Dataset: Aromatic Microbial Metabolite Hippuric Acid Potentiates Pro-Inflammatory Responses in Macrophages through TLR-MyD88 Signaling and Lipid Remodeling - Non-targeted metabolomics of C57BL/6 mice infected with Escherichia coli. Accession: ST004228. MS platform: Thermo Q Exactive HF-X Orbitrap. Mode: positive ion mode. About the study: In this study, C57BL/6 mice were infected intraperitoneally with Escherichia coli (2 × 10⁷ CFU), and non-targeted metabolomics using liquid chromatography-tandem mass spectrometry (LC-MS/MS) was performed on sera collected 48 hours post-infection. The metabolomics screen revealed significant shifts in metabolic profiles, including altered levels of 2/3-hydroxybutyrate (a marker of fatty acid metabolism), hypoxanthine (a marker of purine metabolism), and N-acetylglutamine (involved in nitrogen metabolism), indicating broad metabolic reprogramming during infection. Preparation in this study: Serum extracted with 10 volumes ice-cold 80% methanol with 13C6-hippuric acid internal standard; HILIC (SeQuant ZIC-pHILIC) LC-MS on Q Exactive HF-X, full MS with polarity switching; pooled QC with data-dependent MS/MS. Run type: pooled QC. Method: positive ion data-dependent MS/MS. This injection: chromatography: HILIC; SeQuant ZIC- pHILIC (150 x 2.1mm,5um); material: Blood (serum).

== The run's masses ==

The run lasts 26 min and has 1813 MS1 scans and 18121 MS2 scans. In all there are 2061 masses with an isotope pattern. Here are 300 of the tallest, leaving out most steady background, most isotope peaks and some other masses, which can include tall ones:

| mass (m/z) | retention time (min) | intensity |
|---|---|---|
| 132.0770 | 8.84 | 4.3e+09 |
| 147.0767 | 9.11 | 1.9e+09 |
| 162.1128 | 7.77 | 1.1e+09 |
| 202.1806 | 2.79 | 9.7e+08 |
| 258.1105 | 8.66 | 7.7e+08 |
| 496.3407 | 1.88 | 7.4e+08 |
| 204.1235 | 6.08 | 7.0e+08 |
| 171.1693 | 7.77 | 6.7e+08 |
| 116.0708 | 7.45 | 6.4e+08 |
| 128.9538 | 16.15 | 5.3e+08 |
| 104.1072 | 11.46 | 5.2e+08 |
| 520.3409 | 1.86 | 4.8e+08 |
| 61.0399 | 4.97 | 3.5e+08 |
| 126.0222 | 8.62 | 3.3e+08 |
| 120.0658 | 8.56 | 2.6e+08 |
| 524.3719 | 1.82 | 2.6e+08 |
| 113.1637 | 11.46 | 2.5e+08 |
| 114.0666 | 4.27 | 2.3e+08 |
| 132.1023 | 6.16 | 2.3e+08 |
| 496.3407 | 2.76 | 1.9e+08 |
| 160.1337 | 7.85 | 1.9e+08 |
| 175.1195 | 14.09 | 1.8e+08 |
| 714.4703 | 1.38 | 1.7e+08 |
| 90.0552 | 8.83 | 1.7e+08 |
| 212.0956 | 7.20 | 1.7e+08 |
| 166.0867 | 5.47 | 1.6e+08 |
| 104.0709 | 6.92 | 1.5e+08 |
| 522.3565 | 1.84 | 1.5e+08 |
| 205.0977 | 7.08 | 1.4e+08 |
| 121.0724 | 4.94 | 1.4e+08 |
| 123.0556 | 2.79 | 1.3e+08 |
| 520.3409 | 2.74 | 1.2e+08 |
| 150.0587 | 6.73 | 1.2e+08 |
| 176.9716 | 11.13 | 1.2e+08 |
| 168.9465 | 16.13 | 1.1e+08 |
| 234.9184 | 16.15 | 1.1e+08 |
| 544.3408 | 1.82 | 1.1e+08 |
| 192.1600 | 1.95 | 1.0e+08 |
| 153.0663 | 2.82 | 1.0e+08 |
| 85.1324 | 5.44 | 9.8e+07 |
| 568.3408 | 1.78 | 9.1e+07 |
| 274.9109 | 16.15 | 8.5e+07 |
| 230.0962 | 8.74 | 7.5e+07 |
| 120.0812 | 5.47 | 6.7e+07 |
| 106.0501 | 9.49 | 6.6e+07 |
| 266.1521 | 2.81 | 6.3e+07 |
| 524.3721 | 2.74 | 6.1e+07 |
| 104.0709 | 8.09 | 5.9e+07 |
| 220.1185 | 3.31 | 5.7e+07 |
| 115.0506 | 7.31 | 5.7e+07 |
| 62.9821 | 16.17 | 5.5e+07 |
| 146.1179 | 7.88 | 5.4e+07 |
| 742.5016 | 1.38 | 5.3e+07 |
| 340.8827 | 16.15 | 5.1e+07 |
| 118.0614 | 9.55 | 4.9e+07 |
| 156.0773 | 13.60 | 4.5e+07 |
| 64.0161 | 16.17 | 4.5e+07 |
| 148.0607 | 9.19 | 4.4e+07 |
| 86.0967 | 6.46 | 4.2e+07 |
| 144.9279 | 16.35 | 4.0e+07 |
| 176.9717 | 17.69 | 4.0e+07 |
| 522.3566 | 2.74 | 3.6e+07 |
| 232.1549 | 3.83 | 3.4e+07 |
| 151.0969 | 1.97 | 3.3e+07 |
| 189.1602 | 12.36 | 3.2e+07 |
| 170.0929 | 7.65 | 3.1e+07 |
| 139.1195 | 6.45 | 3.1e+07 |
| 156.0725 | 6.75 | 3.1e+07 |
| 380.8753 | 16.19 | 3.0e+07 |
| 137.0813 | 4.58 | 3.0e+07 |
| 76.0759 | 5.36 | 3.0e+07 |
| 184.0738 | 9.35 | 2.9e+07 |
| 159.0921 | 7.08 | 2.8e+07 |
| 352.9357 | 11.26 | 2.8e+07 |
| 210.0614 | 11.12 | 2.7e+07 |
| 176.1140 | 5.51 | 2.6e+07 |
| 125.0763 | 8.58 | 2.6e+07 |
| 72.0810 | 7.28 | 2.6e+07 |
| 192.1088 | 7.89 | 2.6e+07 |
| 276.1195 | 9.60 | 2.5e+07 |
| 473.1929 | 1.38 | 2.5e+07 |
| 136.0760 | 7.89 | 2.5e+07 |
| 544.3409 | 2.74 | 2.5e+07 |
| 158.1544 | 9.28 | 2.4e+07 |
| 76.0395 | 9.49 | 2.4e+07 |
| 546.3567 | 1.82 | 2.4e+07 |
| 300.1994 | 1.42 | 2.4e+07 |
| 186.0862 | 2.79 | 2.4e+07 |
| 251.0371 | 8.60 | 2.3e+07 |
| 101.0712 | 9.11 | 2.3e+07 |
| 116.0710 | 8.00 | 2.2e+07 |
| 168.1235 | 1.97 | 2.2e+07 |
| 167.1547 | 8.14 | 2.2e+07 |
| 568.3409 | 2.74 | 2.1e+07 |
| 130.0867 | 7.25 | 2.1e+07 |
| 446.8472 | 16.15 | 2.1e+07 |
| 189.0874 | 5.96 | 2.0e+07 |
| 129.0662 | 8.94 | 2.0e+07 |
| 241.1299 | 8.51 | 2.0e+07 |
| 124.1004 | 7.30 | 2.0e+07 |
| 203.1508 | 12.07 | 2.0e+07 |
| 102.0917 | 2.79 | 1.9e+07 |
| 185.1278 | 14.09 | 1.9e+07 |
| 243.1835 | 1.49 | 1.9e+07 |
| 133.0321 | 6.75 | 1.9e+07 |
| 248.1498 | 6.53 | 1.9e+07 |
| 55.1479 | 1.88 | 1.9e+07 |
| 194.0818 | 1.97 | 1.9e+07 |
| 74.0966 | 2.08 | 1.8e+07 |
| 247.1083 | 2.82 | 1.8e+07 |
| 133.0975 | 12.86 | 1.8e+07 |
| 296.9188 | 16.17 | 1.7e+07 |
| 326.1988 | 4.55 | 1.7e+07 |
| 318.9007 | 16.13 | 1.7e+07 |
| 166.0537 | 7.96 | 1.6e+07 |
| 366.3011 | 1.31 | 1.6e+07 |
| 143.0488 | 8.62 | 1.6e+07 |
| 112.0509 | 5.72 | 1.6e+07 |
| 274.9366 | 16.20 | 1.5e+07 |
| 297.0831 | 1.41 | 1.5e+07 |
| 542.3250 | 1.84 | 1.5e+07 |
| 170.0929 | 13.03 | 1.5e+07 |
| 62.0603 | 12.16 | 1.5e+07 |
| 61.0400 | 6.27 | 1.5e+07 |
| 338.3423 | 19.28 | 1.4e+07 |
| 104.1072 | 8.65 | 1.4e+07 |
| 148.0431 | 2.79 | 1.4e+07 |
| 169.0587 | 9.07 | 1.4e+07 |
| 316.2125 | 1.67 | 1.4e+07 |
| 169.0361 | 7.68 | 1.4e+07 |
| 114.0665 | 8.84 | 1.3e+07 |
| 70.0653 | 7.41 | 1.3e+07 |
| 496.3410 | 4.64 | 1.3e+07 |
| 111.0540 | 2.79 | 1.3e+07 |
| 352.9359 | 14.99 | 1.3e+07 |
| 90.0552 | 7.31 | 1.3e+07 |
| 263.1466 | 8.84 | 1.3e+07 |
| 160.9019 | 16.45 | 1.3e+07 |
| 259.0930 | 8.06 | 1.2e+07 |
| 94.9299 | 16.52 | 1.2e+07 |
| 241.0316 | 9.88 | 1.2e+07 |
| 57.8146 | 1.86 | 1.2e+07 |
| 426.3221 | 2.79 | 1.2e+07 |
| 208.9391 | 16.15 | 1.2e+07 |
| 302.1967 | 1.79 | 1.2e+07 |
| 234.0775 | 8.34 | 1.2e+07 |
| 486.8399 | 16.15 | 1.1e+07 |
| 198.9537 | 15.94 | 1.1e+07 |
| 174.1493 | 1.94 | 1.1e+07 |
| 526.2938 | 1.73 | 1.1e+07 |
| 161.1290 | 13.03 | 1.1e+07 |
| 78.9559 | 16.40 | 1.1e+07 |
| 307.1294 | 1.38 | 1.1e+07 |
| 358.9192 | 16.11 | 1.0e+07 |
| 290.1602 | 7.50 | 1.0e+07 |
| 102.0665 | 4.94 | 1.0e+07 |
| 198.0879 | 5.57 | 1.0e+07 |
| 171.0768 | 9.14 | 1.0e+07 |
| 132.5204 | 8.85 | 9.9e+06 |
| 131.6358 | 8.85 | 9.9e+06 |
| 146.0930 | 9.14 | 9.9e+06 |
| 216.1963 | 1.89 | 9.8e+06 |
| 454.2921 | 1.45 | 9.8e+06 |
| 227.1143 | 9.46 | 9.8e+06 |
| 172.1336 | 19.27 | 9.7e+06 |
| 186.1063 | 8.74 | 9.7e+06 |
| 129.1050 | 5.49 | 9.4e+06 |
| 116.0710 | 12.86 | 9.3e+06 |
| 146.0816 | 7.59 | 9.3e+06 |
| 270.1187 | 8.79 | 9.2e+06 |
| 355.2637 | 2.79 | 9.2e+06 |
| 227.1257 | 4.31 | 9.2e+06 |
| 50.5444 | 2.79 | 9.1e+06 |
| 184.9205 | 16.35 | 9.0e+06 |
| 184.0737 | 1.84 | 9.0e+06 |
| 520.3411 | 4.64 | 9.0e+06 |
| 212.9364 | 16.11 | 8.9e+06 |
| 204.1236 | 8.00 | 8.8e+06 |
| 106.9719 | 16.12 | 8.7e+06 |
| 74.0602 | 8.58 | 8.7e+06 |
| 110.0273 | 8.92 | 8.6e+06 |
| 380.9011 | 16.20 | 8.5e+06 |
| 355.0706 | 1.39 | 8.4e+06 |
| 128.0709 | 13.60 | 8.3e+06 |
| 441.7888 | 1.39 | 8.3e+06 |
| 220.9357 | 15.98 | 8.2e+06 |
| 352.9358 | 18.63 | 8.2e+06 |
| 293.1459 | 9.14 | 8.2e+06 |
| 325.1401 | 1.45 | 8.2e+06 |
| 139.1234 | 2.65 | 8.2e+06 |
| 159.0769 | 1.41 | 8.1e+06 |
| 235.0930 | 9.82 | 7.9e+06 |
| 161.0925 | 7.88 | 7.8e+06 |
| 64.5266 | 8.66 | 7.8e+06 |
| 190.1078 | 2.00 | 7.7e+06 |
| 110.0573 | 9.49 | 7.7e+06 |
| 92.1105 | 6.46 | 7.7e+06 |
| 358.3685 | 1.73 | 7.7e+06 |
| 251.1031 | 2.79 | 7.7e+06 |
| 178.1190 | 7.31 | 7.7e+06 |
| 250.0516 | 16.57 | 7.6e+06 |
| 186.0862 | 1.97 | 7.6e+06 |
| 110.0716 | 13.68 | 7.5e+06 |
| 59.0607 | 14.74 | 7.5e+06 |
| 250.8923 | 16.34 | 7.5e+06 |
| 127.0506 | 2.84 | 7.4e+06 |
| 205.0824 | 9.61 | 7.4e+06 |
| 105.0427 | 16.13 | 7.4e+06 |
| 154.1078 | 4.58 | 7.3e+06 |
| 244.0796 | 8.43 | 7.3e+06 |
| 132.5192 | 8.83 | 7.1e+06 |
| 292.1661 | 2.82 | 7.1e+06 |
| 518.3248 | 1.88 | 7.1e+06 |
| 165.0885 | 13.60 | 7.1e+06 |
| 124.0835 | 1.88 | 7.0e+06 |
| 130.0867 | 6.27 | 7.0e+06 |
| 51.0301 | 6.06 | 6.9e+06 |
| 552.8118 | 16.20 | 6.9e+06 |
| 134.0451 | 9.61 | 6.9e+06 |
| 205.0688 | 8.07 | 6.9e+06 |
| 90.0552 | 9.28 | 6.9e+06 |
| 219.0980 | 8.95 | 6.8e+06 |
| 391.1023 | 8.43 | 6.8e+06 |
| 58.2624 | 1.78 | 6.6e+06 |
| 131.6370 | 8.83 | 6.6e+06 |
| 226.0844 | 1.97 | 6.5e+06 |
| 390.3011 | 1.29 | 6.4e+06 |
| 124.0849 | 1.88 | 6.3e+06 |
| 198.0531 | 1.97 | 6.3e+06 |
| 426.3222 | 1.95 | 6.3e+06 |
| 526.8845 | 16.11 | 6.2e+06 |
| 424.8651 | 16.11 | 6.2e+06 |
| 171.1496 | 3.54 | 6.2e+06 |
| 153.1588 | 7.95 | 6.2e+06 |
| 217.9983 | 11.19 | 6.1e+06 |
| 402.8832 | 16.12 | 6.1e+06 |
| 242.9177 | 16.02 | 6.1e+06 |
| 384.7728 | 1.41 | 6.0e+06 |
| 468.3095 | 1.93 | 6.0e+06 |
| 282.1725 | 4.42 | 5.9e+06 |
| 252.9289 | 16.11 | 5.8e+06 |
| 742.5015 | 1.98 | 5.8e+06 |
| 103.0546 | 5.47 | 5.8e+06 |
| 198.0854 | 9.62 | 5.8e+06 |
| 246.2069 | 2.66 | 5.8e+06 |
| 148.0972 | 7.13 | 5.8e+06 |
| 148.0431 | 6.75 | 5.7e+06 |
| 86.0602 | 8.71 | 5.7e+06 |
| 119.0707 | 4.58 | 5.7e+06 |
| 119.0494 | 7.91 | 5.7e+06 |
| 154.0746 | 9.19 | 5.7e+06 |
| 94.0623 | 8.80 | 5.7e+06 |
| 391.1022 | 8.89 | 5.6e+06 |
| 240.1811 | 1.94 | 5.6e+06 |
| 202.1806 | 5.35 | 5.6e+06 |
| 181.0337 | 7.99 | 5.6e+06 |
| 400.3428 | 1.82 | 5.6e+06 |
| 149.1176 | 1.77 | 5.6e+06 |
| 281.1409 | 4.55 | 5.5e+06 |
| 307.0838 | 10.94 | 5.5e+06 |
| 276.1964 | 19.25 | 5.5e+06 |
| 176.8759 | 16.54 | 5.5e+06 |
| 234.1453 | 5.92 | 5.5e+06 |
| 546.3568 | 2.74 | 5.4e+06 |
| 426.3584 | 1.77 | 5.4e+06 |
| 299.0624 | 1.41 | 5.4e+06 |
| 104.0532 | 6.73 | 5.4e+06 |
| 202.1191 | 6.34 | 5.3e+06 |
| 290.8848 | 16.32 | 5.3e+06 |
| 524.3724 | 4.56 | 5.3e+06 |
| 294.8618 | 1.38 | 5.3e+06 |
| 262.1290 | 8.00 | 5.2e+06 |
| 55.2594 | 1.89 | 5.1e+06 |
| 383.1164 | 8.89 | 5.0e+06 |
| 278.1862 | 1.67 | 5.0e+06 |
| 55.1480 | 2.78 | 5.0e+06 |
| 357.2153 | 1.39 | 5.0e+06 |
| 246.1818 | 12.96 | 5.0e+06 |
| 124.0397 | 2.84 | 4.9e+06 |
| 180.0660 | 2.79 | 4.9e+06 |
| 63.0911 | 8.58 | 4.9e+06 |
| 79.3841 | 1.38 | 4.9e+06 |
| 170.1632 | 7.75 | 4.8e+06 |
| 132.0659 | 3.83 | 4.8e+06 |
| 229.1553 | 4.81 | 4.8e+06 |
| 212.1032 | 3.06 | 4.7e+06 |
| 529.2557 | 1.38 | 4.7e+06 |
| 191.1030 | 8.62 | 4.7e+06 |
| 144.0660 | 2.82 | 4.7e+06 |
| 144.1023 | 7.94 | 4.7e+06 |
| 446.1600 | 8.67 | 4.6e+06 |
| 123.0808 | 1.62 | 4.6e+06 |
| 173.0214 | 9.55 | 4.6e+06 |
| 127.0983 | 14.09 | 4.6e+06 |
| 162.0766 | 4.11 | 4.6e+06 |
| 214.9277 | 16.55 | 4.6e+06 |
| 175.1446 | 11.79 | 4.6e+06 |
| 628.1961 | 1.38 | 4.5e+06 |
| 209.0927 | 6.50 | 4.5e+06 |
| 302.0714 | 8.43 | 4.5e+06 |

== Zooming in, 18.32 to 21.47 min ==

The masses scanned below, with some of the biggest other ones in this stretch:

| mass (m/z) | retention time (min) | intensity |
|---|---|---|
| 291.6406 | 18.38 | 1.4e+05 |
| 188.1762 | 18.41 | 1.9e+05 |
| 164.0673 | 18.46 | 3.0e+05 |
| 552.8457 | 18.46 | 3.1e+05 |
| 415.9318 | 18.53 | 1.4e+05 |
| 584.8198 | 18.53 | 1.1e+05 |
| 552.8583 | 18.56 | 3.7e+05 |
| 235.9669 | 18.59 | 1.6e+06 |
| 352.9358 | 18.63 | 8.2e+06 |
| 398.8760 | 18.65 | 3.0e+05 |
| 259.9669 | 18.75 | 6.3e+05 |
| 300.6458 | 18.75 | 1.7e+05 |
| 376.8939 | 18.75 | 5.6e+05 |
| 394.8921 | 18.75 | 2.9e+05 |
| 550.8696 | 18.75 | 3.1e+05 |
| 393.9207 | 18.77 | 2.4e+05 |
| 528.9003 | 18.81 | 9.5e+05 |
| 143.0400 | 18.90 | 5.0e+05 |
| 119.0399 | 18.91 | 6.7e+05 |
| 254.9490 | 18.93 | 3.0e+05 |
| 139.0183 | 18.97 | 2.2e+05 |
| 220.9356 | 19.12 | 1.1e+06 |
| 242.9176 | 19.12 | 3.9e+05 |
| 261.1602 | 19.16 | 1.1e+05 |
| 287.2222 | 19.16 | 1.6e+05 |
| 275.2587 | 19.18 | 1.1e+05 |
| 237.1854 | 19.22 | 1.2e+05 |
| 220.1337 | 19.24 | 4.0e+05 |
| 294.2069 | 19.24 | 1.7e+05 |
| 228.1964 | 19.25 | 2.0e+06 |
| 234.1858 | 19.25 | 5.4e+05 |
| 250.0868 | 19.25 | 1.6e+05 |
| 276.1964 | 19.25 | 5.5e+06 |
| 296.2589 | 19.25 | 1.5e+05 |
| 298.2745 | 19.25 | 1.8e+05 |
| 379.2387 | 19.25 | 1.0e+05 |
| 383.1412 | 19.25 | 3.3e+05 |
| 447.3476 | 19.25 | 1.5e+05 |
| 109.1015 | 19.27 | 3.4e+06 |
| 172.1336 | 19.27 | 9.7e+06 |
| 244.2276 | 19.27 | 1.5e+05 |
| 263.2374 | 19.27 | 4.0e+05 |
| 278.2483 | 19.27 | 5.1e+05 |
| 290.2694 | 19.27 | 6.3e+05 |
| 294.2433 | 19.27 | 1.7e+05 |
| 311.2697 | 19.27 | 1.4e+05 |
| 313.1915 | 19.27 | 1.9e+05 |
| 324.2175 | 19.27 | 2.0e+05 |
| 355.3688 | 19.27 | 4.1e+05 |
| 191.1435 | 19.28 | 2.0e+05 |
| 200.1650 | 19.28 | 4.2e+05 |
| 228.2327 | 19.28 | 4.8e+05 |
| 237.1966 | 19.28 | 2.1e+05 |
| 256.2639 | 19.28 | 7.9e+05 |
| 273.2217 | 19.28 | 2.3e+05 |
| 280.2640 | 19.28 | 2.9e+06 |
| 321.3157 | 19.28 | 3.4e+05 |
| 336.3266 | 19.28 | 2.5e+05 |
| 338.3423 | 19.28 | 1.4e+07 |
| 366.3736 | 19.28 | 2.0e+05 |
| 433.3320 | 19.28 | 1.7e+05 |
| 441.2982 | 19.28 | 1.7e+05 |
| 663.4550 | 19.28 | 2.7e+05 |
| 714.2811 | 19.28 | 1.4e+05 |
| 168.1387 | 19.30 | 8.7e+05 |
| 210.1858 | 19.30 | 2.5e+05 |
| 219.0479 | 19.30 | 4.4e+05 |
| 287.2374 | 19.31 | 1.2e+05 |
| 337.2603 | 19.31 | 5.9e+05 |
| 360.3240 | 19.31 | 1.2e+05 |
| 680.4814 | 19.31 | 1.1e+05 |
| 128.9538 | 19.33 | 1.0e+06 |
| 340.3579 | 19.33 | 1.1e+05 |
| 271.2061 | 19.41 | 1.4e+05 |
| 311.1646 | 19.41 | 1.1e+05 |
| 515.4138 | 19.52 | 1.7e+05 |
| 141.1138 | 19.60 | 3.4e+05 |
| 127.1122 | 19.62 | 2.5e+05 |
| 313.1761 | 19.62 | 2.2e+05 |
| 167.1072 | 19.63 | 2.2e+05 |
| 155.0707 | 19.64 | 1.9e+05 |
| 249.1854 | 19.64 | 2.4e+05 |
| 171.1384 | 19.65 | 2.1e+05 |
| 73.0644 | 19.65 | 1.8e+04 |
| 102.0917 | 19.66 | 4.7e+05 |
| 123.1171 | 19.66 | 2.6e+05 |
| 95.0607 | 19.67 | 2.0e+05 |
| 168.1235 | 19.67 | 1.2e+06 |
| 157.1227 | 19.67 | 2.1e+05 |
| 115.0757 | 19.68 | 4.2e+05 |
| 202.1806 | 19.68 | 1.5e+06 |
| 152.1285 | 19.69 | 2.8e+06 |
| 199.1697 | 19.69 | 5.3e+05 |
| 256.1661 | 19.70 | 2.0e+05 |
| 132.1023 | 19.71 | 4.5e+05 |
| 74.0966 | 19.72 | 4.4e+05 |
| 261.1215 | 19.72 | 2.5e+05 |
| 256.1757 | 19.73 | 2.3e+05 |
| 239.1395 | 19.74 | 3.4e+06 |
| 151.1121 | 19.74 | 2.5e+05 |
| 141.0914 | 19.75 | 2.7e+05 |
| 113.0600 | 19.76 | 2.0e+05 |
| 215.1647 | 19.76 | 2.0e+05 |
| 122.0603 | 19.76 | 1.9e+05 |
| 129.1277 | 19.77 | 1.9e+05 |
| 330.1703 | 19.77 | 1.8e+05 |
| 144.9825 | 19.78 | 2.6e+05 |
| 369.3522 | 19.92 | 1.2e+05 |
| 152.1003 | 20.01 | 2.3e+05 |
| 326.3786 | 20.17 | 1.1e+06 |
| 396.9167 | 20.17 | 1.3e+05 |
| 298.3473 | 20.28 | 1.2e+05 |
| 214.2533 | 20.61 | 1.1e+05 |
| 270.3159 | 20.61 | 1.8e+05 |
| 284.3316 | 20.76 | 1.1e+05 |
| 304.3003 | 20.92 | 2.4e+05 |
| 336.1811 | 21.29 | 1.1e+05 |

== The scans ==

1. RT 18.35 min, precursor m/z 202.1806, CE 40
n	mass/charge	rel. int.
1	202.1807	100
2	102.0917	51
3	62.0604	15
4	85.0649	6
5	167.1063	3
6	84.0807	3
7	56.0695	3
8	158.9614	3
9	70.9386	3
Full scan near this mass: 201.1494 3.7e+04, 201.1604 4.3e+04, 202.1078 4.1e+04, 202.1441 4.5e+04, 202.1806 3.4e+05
Tentatively 4-Hydroxy-1-(2-hydroxyethyl)-2,2,6,6-tetramethylpiperidine, CC1(C)CC(O)CC(C)(C)N1CCO or a related isomer (C11H23NO2, [M+H]+). Class: Piperidines.
Fragment ions: 62.0604 = C2H8NO+ | 84.0807 = C5H10N+ | 85.0649 = C5H9O+ | 102.0917 = C5H12NO+ | 202.1807 = C11H24NO2+ (precursor)
Possible structures for C11H23NO2 [M+H]+ (probability): 4-Hydroxy-1-(2-hydroxyethyl)-2,2,6,6-tetramethylpiperidine, CC1(C)CC(O)CC(C)(C)N1CCO, p=38% | 1-(2-hydroxyethyl)-2,2,5,6-tetramethylpiperidin-4-ol, CC1C(O)CC(C)(C)N(CCO)C1C, p=4% | 1-(2-hydroxyethyl)-2,2,5,5-tetramethylpiperidin-4-ol, CC1(C)CN(CCO)C(C)(C)CC1O, p=4% | something else, p=54%

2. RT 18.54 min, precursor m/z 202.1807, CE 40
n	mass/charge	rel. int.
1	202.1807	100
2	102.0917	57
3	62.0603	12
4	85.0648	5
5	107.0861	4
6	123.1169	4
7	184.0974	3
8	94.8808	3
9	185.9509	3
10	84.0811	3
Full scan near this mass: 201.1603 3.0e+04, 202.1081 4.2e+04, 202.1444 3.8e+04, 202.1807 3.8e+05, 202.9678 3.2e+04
Tentatively 4-Hydroxy-1-(2-hydroxyethyl)-2,2,6,6-tetramethylpiperidine, CC1(C)CC(O)CC(C)(C)N1CCO or a related isomer (C11H23NO2, [M+H]+). Class: Piperidines.
Fragment ions: 62.0603 = C2H8NO+ | 84.0811 = C5H10N+ | 85.0648 = C5H9O+ | 102.0917 = C5H12NO+ | 107.0861 = C8H11+ | 123.1169 = C9H15+ | 202.1807 = C11H24NO2+ (precursor)
Possible structures for C11H23NO2 [M+H]+ (probability): 4-Hydroxy-1-(2-hydroxyethyl)-2,2,6,6-tetramethylpiperidine, CC1(C)CC(O)CC(C)(C)N1CCO, p=39% | 1-(2-hydroxyethyl)-2,2,5,6-tetramethylpiperidin-4-ol, CC1C(O)CC(C)(C)N(CCO)C1C, p=4% | 1-(2-hydroxyethyl)-2,2,5,5-tetramethylpiperidin-4-ol, CC1(C)CN(CCO)C(C)(C)CC1O, p=4% | something else, p=53%

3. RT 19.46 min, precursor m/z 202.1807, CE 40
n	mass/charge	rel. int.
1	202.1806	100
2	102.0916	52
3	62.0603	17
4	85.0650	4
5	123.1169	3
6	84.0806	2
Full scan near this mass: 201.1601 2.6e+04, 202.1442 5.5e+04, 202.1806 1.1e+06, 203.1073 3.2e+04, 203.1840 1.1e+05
C11H23NO2, seen as [M+H]+. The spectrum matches 4-Hydroxy-1-(2-hydroxyethyl)-2,2,6,6-tetramethylpiperidine, CC1(C)CC(O)CC(C)(C)N1CCO (MSI level 2).
Fragment ions: 62.0603 = C2H8NO+ | 84.0806 = C5H10N+ tetrahydropyridinium (piperidine type) | 85.0650 = C5H9O+ | 102.0916 = C5H12NO+ | 123.1169 = C9H15+ | 202.1806 = C11H24NO2+ (precursor)

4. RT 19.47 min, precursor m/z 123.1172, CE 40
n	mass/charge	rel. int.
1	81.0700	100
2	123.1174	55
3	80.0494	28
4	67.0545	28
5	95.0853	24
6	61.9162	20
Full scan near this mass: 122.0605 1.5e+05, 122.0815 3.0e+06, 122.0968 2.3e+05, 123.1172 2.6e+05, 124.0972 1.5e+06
Ion formula C9H15+; adduct and structure open.
Fragment ions: 67.0545 = C5H7+ | 81.0700 = C6H9+ | 95.0853 = C7H11+ | 123.1174 = C9H15+ (precursor)

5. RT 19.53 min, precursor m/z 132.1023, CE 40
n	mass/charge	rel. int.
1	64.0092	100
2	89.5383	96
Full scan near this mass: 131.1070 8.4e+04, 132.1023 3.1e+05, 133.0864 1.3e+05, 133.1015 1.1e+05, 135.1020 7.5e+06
Ion formula C6H14NO2+; adduct and structure open. This scan alone may not settle the call. Some main peaks are unassigned, so the spectrum may be mixed.

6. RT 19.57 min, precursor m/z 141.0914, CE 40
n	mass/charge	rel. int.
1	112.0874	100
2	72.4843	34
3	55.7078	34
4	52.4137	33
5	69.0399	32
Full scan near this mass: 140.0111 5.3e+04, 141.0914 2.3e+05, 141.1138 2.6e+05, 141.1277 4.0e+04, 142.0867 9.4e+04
Ion formula C8H13O2+; adduct and structure open. This scan alone may not settle the call. The spectrum may be mixed.

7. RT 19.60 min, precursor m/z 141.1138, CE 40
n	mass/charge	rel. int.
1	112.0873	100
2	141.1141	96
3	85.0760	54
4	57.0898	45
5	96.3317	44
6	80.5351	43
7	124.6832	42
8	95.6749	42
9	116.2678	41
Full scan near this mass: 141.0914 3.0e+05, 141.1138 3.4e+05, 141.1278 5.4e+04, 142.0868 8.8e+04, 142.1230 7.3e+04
[M+H]+ of C6H12N4; probably Methenamine, C1N2CN3CN1CN(C2)C3 or a near isomer. Some main peaks are unassigned, so the spectrum may be mixed. The spectrum may be mixed.

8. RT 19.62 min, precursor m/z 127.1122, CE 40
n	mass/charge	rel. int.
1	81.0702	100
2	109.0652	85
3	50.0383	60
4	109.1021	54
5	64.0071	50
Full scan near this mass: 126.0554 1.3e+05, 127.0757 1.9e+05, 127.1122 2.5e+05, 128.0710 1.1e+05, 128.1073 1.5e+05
Ion formula C8H15O+; adduct and structure open. The spectrum may be mixed.

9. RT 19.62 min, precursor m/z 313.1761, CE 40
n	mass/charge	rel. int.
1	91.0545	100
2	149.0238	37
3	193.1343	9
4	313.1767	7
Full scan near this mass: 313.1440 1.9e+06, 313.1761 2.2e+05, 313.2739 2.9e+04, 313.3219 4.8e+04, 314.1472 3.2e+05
Formula candidates: C15H25N2O5+ 0.94. Top candidate: [M+H]+ of C15H24N2O5. Assuming C15H25N2O5+: assigned product ions: 193.1343 C11H17N2O+, 149.0238 C8H5O3+, 91.0545 C7H7+. The spectrum may be mixed.

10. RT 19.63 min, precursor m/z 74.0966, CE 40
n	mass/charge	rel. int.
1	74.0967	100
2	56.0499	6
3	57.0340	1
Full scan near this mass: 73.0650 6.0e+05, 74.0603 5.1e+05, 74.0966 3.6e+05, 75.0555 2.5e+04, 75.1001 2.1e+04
Ion formula C4H12N+; adduct and structure open. The spectrum may be mixed.

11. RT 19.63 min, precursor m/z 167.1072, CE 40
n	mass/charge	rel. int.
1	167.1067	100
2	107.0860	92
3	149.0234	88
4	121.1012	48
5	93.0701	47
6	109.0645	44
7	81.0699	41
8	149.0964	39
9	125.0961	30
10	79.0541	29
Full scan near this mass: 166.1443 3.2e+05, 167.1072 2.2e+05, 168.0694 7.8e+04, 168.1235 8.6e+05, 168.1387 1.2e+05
Ion formula C10H15O2+; adduct and structure open.
Fragment ions: 79.0541 = C6H7+ | 81.0699 = C6H9+ | 93.0701 = C7H9+ | 107.0860 = C8H11+ | 109.0645 = C7H9O+ | 121.1012 = C9H13+ | 125.0961 = C8H13O+ | 149.0964 = C10H13O+ | 167.1067 = C10H15O2+ (precursor)

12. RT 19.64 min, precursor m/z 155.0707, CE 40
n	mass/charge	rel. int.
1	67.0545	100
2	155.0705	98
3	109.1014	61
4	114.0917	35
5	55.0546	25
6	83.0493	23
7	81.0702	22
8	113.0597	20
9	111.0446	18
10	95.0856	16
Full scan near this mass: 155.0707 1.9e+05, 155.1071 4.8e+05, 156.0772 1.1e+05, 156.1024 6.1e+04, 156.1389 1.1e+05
Ion formula C8H11O3+; adduct and structure open. May be an in-source fragment.
Fragment ions: 55.0546 = C4H7+ | 67.0545 = C5H7+ | 81.0702 = C6H9+ | 83.0493 = C5H7O+ | 111.0446 = C6H7O2+ | 113.0597 = C6H9O2+ | 155.0705 = C8H11O3+ (precursor)

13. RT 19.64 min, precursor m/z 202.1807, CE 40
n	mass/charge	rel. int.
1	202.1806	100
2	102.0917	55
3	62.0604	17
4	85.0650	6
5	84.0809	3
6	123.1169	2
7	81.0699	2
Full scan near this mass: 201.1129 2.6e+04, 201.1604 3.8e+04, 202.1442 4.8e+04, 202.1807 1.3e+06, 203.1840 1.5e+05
4-Hydroxy-1-(2-hydroxyethyl)-2,2,6,6-tetramethylpiperidine, C11H23NO2, [M+H]+, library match (level 2). SMILES CC1(C)CC(O)CC(C)(C)N1CCO.
Fragment ions: 62.0604 = C2H8NO+ | 81.0699 = C6H9+ | 84.0809 = C5H10N+ tetrahydropyridinium (piperidine type) | 85.0650 = C5H9O+ | 102.0917 = C5H12NO+ | 123.1169 = C9H15+ | 202.1806 = C11H24NO2+ (precursor)

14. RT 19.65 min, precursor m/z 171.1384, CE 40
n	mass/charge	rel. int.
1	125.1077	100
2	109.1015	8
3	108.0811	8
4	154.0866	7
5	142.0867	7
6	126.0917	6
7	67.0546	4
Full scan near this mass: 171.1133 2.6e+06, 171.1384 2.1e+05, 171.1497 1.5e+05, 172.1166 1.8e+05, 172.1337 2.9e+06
Best ion formula, uncertain: C10H19O2+. The spectrum may be mixed.

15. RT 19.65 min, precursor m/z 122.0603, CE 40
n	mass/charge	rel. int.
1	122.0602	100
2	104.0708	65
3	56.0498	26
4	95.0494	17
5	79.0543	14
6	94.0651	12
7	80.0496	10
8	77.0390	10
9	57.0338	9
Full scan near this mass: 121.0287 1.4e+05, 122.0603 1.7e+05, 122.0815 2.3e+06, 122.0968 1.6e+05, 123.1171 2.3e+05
C7H8NO+; most likely C7H7NO as [M+H]+. No structure assigned. The spectrum may be mixed.
Fragment ions: 56.0498 = C3H6N+ | 57.0338 = C3H5O+ | 77.0390 = C6H5+ | 79.0543 = C6H7+ | 80.0496 = C5H6N+ | 94.0651 = C6H8N+ | 95.0494 = C6H7O+ | 122.0602 = C7H8NO+ (precursor)

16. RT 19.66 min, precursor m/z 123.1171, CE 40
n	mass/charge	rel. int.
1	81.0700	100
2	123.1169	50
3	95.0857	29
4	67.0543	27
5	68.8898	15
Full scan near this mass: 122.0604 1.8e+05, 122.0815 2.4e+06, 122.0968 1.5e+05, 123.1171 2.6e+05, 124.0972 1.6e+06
Ion formula C9H15+; adduct and structure open.
Fragment ions: 67.0543 = C5H7+ | 81.0700 = C6H9+ | 95.0857 = C7H11+ | 123.1169 = C9H15+ (precursor)

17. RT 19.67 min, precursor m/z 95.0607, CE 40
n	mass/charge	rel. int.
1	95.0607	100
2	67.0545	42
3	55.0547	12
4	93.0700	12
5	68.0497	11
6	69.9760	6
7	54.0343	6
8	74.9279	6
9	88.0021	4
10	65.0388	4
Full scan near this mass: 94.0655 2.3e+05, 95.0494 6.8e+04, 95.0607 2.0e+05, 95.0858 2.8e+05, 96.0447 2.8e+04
C5H7N2+; most likely C5H6N2 as [M+H]+. No structure assigned. The spectrum may be mixed.

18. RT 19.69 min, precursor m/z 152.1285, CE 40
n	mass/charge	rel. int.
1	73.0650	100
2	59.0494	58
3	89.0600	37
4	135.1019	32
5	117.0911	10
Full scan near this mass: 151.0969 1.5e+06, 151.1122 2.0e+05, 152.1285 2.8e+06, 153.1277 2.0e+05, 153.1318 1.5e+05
C6H18NO3+; most likely C6H14O3 as [M+NH4]+. No structure assigned. Class: Organooxygen compounds.
Fragment ions: 59.0494 = C3H7O+ | 73.0650 = C4H9O+ | 89.0600 = C4H9O2+ | 117.0911 = C6H13O2+ | 135.1019 = C6H15O3+
Possible structures for C6H14O3 [M+NH4]+ (probability): 2-(2-Ethoxyethoxy)ethanol, CCOCCOCCO, p=60% | something else, p=40%

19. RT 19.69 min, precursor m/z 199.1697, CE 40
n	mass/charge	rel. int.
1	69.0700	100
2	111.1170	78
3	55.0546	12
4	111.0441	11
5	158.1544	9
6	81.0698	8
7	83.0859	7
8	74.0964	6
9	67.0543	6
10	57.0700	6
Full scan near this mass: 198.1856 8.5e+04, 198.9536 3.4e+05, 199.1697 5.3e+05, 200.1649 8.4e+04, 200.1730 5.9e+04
Ion formula C12H23O2+; adduct and structure open.
Fragment ions: 55.0546 = C4H7+ | 57.0700 = C4H9+ | 67.0543 = C5H7+ | 69.0700 = C5H9+ | 81.0698 = C6H9+ | 83.0859 = C6H11+ | 111.1170 = C8H15+

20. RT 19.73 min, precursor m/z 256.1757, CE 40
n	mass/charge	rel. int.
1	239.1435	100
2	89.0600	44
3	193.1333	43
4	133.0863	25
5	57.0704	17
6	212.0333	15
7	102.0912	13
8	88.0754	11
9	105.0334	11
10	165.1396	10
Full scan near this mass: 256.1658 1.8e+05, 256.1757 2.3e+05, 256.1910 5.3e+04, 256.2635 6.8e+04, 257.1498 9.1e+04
Ion formula C10H26NO6+; adduct and structure open. This scan alone may not settle the call. The spectrum may be mixed.

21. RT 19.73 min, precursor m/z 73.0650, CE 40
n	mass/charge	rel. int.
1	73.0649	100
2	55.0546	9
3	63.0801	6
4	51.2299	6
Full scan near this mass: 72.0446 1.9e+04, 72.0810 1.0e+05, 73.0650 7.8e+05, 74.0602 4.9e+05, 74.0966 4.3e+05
Ion formula C4H9O+; adduct and structure open. May be an in-source fragment.

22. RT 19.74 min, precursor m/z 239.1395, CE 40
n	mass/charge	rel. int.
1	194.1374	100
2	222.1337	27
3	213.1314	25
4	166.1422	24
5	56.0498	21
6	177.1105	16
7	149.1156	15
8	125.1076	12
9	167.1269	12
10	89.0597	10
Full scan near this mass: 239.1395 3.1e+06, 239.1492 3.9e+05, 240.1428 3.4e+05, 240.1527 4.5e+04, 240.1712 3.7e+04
Best ion formula, uncertain: C12H19N2O3+. The call may need more than this one scan. Some main peaks are unassigned, so the spectrum may be mixed.

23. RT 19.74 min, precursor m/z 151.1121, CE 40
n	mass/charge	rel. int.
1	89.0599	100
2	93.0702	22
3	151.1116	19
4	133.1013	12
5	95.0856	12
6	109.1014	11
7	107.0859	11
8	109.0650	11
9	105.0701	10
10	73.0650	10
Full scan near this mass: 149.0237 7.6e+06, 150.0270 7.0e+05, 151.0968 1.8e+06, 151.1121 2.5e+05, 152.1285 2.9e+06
Ion formula C10H15O+; adduct and structure open. The spectrum may be mixed.

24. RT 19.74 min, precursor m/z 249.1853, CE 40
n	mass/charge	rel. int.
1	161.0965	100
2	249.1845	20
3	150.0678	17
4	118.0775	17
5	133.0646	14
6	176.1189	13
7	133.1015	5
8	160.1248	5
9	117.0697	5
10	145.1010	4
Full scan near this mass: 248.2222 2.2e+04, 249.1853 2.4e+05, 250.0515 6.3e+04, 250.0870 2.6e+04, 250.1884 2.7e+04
Ion formula C16H25O2+; adduct and structure open.
Fragment ions: 117.0697 = C9H9+ | 118.0775 = C9H10+• | 133.0646 = C9H9O+ | 133.1015 = C10H13+ | 145.1010 = C11H13+ | 150.0678 = C9H10O2+• | 161.0965 = C11H13O+ | 249.1845 = C16H25O2+ (precursor)

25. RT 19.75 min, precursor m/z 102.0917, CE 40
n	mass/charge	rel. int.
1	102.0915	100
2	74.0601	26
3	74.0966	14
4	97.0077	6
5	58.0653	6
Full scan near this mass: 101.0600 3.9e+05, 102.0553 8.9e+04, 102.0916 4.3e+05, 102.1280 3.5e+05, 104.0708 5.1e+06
Ion formula C5H12NO+; adduct and structure open.
Fragment ions: 58.0653 = C3H8N+ | 74.0601 = C3H8NO+ | 74.0966 = C4H12N+ | 102.0915 = C5H12NO+ (precursor)

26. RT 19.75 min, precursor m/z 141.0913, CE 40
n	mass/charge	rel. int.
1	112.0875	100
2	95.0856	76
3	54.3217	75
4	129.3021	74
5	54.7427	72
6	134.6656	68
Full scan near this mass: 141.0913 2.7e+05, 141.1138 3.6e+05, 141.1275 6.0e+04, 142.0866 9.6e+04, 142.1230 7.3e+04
Ion formula C8H13O2+; adduct and structure open. The spectrum may be mixed.

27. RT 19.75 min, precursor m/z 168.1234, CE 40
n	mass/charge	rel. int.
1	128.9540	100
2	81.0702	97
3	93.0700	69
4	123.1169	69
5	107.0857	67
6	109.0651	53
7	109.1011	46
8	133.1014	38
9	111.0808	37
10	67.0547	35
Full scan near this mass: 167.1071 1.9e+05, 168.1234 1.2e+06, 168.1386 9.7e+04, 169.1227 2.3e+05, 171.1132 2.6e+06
Ion formula C6H18NO4+; adduct and structure open. This ion alone may not settle the call. Some main peaks are unassigned, so the spectrum may be mixed.

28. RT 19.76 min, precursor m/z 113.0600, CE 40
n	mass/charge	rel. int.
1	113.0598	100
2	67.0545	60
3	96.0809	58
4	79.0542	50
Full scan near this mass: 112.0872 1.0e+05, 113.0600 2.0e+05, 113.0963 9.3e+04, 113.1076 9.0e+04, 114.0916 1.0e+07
Ion formula C6H9O2+; adduct and structure open. May be an in-source fragment. The spectrum may be mixed.

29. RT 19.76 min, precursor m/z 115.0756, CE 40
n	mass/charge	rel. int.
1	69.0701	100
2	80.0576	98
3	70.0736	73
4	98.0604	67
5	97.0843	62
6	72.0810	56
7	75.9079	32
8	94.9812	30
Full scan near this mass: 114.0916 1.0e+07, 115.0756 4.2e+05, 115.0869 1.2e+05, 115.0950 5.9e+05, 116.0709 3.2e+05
C6H11O2+; most likely C6H10O2 as [M+H]+. No structure assigned. The spectrum may be mixed.

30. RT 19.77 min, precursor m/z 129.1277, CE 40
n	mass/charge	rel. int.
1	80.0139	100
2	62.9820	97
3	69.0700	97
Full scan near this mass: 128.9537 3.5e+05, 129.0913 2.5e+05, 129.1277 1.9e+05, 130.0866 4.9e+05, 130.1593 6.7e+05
Ion formula C8H17O+; adduct and structure open. The spectrum may be mixed.

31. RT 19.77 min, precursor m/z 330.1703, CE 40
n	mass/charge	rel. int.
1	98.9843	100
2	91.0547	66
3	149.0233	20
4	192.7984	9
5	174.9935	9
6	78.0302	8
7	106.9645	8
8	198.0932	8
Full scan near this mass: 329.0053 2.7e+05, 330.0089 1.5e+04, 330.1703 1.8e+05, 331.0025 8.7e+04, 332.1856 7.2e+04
Best ion formula, uncertain: C19H24NO4+. Some main peaks are unassigned, so the spectrum may be mixed.

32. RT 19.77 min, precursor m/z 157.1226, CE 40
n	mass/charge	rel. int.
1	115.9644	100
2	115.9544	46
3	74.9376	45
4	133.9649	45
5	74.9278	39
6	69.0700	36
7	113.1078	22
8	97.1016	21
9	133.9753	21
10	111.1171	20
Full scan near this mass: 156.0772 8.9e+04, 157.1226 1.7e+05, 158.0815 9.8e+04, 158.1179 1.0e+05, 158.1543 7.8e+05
Small ions: 113.1078 C6H13N2+, 111.1171 C8H15+, 97.1016 C7H13+, 69.0700 C5H9+. The spectrum may be mixed.

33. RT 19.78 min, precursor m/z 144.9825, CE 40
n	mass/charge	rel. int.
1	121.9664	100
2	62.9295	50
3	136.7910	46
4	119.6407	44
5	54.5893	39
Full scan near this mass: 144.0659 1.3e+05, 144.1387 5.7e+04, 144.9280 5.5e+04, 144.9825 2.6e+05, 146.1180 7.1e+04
Likely inorganic or metal-containing ion.

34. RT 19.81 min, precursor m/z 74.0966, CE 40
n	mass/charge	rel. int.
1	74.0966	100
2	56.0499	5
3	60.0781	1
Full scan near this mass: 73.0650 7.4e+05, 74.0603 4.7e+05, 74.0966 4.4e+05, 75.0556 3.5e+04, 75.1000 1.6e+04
Ion formula C4H12N+; adduct and structure open. This scan alone may not settle the call. The spectrum may be mixed.

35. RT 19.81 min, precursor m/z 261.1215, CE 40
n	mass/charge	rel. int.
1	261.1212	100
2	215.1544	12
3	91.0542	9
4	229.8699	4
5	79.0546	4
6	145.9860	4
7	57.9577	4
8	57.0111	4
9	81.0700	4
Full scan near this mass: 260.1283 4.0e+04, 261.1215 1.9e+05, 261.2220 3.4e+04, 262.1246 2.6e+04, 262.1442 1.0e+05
Best ion formula, uncertain: C12H18N2NaO3+. This scan alone may not settle the call.

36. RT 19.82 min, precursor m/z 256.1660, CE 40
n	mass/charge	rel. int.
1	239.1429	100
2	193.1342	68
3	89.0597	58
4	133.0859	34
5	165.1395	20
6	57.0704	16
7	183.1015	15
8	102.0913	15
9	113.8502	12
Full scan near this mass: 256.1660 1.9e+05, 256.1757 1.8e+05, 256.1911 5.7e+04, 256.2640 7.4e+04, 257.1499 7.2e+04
Best ion formula, uncertain: C12H22N3O3+. This ion alone may not settle the call. The spectrum may be mixed.
Fragment ions: 57.0704 = C4H9+ | 102.0913 = C5H12NO+ | 165.1395 = C10H17N2+ | 183.1015 = C10H15O3+ | 193.1342 = C11H17N2O+

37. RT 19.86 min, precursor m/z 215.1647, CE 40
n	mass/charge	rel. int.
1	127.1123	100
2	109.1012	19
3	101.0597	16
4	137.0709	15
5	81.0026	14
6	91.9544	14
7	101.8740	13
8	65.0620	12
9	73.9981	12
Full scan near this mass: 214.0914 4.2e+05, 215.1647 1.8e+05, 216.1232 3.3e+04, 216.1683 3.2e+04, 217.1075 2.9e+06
Best ion formula, uncertain: C12H23O3+.
Fragment ions: 101.0597 = C5H9O2+ | 109.1012 = C8H13+ | 127.1123 = C8H15O+
Possible structures for C12H22O3 [M+H]+ (probability): (3-methyloxiran-2-yl)methyl octanoate, CCCCCCCC(=O)OCC1OC1C, p=27% | 1-(4,5-dimethyloxolan-2-yl)ethyl 2-methylpropanoate, CC(C)C(=O)OC(C)C1CC(C)C(C)O1, p=5% | (2,4,4-trimethyloxolan-2-yl)methyl 2-methylpropanoate, CC(C)C(=O)OCC1(C)CC(C)(C)CO1, p=4% | something else, p=64%

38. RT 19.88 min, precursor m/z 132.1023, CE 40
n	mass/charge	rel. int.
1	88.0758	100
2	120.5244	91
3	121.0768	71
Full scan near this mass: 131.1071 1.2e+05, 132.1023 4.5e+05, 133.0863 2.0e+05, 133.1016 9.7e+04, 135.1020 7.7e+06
Ion formula C6H14NO2+; adduct and structure open. This ion alone may not settle the call. Some main peaks are unassigned, so the spectrum may be mixed.

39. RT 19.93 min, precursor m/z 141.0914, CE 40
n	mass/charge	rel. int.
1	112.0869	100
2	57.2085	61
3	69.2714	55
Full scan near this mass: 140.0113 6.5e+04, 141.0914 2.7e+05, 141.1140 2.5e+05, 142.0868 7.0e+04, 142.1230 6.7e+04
Ion formula C8H13O2+; adduct and structure open. This scan alone may not settle the call. The spectrum may be mixed.

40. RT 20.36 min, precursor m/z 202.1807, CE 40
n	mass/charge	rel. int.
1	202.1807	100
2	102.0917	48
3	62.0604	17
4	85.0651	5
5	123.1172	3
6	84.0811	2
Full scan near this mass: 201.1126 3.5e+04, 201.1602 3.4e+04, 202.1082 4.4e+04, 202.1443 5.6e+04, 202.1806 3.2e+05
Tentatively 4-Hydroxy-1-(2-hydroxyethyl)-2,2,6,6-tetramethylpiperidine, CC1(C)CC(O)CC(C)(C)N1CCO or a related isomer (C11H23NO2, [M+H]+). Class: Piperidines.
Fragment ions: 62.0604 = C2H8NO+ | 84.0811 = C5H10N+ | 85.0651 = C5H9O+ | 102.0917 = C5H12NO+ | 123.1172 = C9H15+ | 202.1807 = C11H24NO2+ (precursor)
Possible structures for C11H23NO2 [M+H]+ (probability): 4-Hydroxy-1-(2-hydroxyethyl)-2,2,6,6-tetramethylpiperidine, CC1(C)CC(O)CC(C)(C)N1CCO, p=39% | 1-(2-hydroxyethyl)-2,2,5,6-tetramethylpiperidin-4-ol, CC1C(O)CC(C)(C)N(CCO)C1C, p=4% | 1-(2-hydroxyethyl)-2,2,5,5-tetramethylpiperidin-4-ol, CC1(C)CN(CCO)C(C)(C)CC1O, p=4% | something else, p=53%

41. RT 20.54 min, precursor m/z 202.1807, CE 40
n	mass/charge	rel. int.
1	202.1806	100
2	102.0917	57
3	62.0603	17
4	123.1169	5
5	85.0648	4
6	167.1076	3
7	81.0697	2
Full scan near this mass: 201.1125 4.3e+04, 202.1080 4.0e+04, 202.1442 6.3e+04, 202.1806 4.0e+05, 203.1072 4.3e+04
Putatively 4-Hydroxy-1-(2-hydroxyethyl)-2,2,6,6-tetramethylpiperidine (C11H23NO2, [M+H]+): CC1(C)CC(O)CC(C)(C)N1CCO.
Fragment ions: 62.0603 = C2H8NO+ | 81.0697 = C6H9+ | 85.0648 = C5H9O+ | 102.0917 = C5H12NO+ | 123.1169 = C9H15+ | 202.1806 = C11H24NO2+ (precursor)

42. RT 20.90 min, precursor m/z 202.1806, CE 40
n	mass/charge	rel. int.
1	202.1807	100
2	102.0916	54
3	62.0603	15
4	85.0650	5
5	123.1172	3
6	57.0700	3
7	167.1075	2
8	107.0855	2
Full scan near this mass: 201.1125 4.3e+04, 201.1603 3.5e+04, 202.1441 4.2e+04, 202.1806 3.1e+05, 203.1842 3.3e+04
Tentatively 4-Hydroxy-1-(2-hydroxyethyl)-2,2,6,6-tetramethylpiperidine, CC1(C)CC(O)CC(C)(C)N1CCO or a related isomer (C11H23NO2, [M+H]+). Class: Piperidines.
Fragment ions: 57.0700 = C4H9+ | 62.0603 = C2H8NO+ | 85.0650 = C5H9O+ | 102.0916 = C5H12NO+ | 107.0855 = C8H11+ | 123.1172 = C9H15+ | 202.1807 = C11H24NO2+ (precursor)
Possible structures for C11H23NO2 [M+H]+ (probability): 4-Hydroxy-1-(2-hydroxyethyl)-2,2,6,6-tetramethylpiperidine, CC1(C)CC(O)CC(C)(C)N1CCO, p=39% | 1-(2-hydroxyethyl)-2,2,5,6-tetramethylpiperidin-4-ol, CC1C(O)CC(C)(C)N(CCO)C1C, p=4% | 1-(2-hydroxyethyl)-2,2,5,5-tetramethylpiperidin-4-ol, CC1(C)CN(CCO)C(C)(C)CC1O, p=4% | something else, p=53%

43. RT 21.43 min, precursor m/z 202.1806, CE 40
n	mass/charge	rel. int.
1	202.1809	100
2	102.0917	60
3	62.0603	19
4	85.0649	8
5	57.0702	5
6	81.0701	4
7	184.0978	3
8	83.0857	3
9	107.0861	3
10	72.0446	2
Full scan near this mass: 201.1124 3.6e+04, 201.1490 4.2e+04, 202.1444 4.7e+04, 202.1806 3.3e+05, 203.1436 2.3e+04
Level 2: 4-Hydroxy-1-(2-hydroxyethyl)-2,2,6,6-tetramethylpiperidine | C11H23NO2 | [M+H]+ | CC1(C)CC(O)CC(C)(C)N1CCO.
Fragment ions: 57.0702 = C4H9+ | 62.0603 = C2H8NO+ | 81.0701 = C6H9+ | 83.0857 = C6H11+ | 85.0649 = C5H9O+ | 102.0917 = C5H12NO+ | 202.1809 = C11H24NO2+ (precursor)

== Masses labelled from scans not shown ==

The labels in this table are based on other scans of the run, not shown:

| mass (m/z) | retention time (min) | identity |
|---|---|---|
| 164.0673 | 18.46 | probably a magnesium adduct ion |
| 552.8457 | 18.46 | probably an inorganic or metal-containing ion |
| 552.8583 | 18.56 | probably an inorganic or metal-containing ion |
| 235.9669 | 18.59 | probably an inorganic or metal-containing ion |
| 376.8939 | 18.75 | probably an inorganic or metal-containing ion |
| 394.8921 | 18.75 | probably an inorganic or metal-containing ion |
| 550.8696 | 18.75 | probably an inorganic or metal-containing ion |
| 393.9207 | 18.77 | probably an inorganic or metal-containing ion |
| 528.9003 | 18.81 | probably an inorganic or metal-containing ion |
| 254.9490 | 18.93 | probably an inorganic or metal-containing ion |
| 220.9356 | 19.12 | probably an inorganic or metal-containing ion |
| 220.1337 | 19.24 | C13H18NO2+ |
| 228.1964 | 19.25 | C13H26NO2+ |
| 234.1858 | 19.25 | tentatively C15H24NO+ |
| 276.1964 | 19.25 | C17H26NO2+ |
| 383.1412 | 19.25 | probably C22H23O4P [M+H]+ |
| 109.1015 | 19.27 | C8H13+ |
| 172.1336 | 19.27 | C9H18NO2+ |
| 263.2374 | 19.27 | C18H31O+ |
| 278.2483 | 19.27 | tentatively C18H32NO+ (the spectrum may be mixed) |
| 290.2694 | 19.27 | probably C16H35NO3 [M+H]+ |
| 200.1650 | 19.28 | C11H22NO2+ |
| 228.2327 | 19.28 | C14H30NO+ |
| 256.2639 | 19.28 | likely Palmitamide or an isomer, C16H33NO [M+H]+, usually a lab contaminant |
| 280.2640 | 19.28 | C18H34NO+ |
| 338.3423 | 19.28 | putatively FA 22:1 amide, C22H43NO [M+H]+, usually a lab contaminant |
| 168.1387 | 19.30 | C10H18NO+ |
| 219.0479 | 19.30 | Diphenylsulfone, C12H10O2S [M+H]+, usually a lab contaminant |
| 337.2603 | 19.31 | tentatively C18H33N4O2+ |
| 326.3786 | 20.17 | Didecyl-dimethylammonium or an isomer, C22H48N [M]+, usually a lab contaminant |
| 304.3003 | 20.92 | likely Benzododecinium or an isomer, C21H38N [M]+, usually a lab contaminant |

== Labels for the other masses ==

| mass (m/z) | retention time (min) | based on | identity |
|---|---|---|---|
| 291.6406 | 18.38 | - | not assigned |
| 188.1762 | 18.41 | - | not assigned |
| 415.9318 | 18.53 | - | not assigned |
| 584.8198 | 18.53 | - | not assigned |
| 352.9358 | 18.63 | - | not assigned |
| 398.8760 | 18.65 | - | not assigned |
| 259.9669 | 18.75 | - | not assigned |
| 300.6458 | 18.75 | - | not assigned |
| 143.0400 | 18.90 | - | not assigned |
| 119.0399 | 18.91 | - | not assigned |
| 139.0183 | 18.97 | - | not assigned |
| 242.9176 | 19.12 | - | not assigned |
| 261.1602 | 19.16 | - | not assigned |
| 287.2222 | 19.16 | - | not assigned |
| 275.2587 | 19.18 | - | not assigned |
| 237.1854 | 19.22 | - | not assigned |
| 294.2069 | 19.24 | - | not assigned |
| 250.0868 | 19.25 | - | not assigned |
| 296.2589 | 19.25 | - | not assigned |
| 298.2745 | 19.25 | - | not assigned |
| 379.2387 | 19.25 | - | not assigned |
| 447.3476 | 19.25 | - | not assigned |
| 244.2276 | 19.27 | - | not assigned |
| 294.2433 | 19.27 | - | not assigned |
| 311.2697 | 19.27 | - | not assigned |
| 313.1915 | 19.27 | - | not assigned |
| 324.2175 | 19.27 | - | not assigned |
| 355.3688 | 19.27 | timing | probably [M+NH4]+ of the molecule that gives 338.3423 (putatively FA 22:1 amide), usually a lab contaminant |
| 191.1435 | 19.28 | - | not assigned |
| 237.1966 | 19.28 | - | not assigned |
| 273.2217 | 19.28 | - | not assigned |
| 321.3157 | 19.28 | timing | probably [M+H-NH3]+ of the molecule that gives 338.3423 (putatively FA 22:1 amide), usually a lab contaminant |
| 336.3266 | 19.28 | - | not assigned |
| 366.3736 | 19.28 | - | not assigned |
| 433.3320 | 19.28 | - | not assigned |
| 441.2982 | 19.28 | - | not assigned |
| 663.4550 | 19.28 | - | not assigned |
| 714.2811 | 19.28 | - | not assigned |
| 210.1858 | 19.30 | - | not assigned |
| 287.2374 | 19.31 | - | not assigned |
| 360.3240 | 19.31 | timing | probably [M+Na]+ of the molecule that gives 338.3423 (putatively FA 22:1 amide), usually a lab contaminant |
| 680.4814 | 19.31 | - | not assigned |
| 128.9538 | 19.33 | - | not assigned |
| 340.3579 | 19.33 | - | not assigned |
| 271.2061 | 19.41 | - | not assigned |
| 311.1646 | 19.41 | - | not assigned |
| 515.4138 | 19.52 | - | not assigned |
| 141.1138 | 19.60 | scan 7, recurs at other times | likely Methenamine or an isomer, C6H12N4 [M+H]+ (the spectrum may be mixed), usually a lab contaminant (perhaps background, or a peak's tail) |
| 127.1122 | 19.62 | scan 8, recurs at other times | probably C8H15O+ (the spectrum may be mixed) (perhaps background, or a peak's tail) |
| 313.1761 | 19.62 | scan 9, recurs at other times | not assigned (perhaps background, or a peak's tail) |
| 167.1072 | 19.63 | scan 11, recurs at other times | C10H15O2+ (perhaps background, or a peak's tail) |
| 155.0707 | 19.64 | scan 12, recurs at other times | C8H11O3+ (perhaps background, or a peak's tail) |
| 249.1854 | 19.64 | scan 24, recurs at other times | C16H25O2+ (perhaps background, or a peak's tail) |
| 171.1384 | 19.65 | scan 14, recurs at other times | tentatively C10H19O2+ (the spectrum may be mixed) (perhaps background, or a peak's tail) |
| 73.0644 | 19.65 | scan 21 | probably C4H9O+ |
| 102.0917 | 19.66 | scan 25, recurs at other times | C5H12NO+ (perhaps background, or a peak's tail) |
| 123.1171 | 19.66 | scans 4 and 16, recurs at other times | C9H15+ (perhaps background, or a peak's tail) |
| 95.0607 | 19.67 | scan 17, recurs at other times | probably C5H6N2 [M+H]+ (the spectrum may be mixed) (perhaps background, or a peak's tail) |
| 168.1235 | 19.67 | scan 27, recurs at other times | probably C6H18NO4+ (the spectrum may be mixed) (perhaps background, or a peak's tail) |
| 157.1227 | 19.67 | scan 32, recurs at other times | not assigned (perhaps background, or a peak's tail) |
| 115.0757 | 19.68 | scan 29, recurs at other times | probably C6H10O2 [M+H]+ (the spectrum may be mixed) (perhaps background, or a peak's tail) |
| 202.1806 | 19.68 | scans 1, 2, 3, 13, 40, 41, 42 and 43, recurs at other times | putatively 4-Hydroxy-1-(2-hydroxyethyl)-2,2,6,6-tetramethylpiperidine, C11H23NO2 [M+H]+, usually a lab contaminant (perhaps background, or a peak's tail) |
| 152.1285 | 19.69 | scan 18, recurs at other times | probably C6H14O3 [M+NH4]+ (perhaps background, or a peak's tail) |
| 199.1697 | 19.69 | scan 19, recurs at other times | C12H23O2+ (perhaps background, or a peak's tail) |
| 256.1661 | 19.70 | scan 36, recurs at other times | tentatively C12H22N3O3+ (the spectrum may be mixed) (perhaps background, or a peak's tail) |
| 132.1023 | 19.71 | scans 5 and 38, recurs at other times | probably C6H14NO2+ (the spectrum may be mixed) (perhaps background, or a peak's tail) |
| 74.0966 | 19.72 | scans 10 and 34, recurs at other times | probably C4H12N+ (the spectrum may be mixed) (perhaps background, or a peak's tail) |
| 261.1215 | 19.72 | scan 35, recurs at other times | tentatively C12H18N2NaO3+ (perhaps background, or a peak's tail) |
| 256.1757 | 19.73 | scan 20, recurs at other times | probably C10H26NO6+ (the spectrum may be mixed) (perhaps background, or a peak's tail) |
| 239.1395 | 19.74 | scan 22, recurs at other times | tentatively C12H19N2O3+ (the spectrum may be mixed) (perhaps background, or a peak's tail) |
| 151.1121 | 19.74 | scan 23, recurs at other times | probably C10H15O+ (the spectrum may be mixed) (perhaps background, or a peak's tail) |
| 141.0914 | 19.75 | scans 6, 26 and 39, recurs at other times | probably C8H13O2+ (the spectrum may be mixed) (perhaps background, or a peak's tail) |
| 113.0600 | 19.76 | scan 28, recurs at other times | probably C6H9O2+ (the spectrum may be mixed) (perhaps background, or a peak's tail) |
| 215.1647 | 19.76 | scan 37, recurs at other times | tentatively C12H23O3+ (perhaps background, or a peak's tail) |
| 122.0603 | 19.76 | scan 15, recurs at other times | probably C7H7NO [M+H]+ (the spectrum may be mixed) (perhaps background, or a peak's tail) |
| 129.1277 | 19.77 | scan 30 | probably C8H17O+ (the spectrum may be mixed) |
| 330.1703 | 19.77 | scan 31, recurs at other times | tentatively C19H24NO4+ (the spectrum may be mixed) (perhaps background, or a peak's tail) |
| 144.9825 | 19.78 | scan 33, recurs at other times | probably an inorganic or metal-containing ion (perhaps background, or a peak's tail) |
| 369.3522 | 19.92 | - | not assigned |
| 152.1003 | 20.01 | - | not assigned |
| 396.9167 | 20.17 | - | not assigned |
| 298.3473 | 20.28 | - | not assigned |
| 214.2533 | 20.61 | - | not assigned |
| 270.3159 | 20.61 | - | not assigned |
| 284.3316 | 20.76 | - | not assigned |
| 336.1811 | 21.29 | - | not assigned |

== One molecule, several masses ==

- At 19.28 min, 4 masses probably come from one molecule, putatively FA 22:1 amide (C22H43NO), usually a lab contaminant: 338.3423 [M+H]+, 360.3240 [M+Na]+, 355.3688 [M+NH4]+ and 321.3157 [M+H-NH3]+.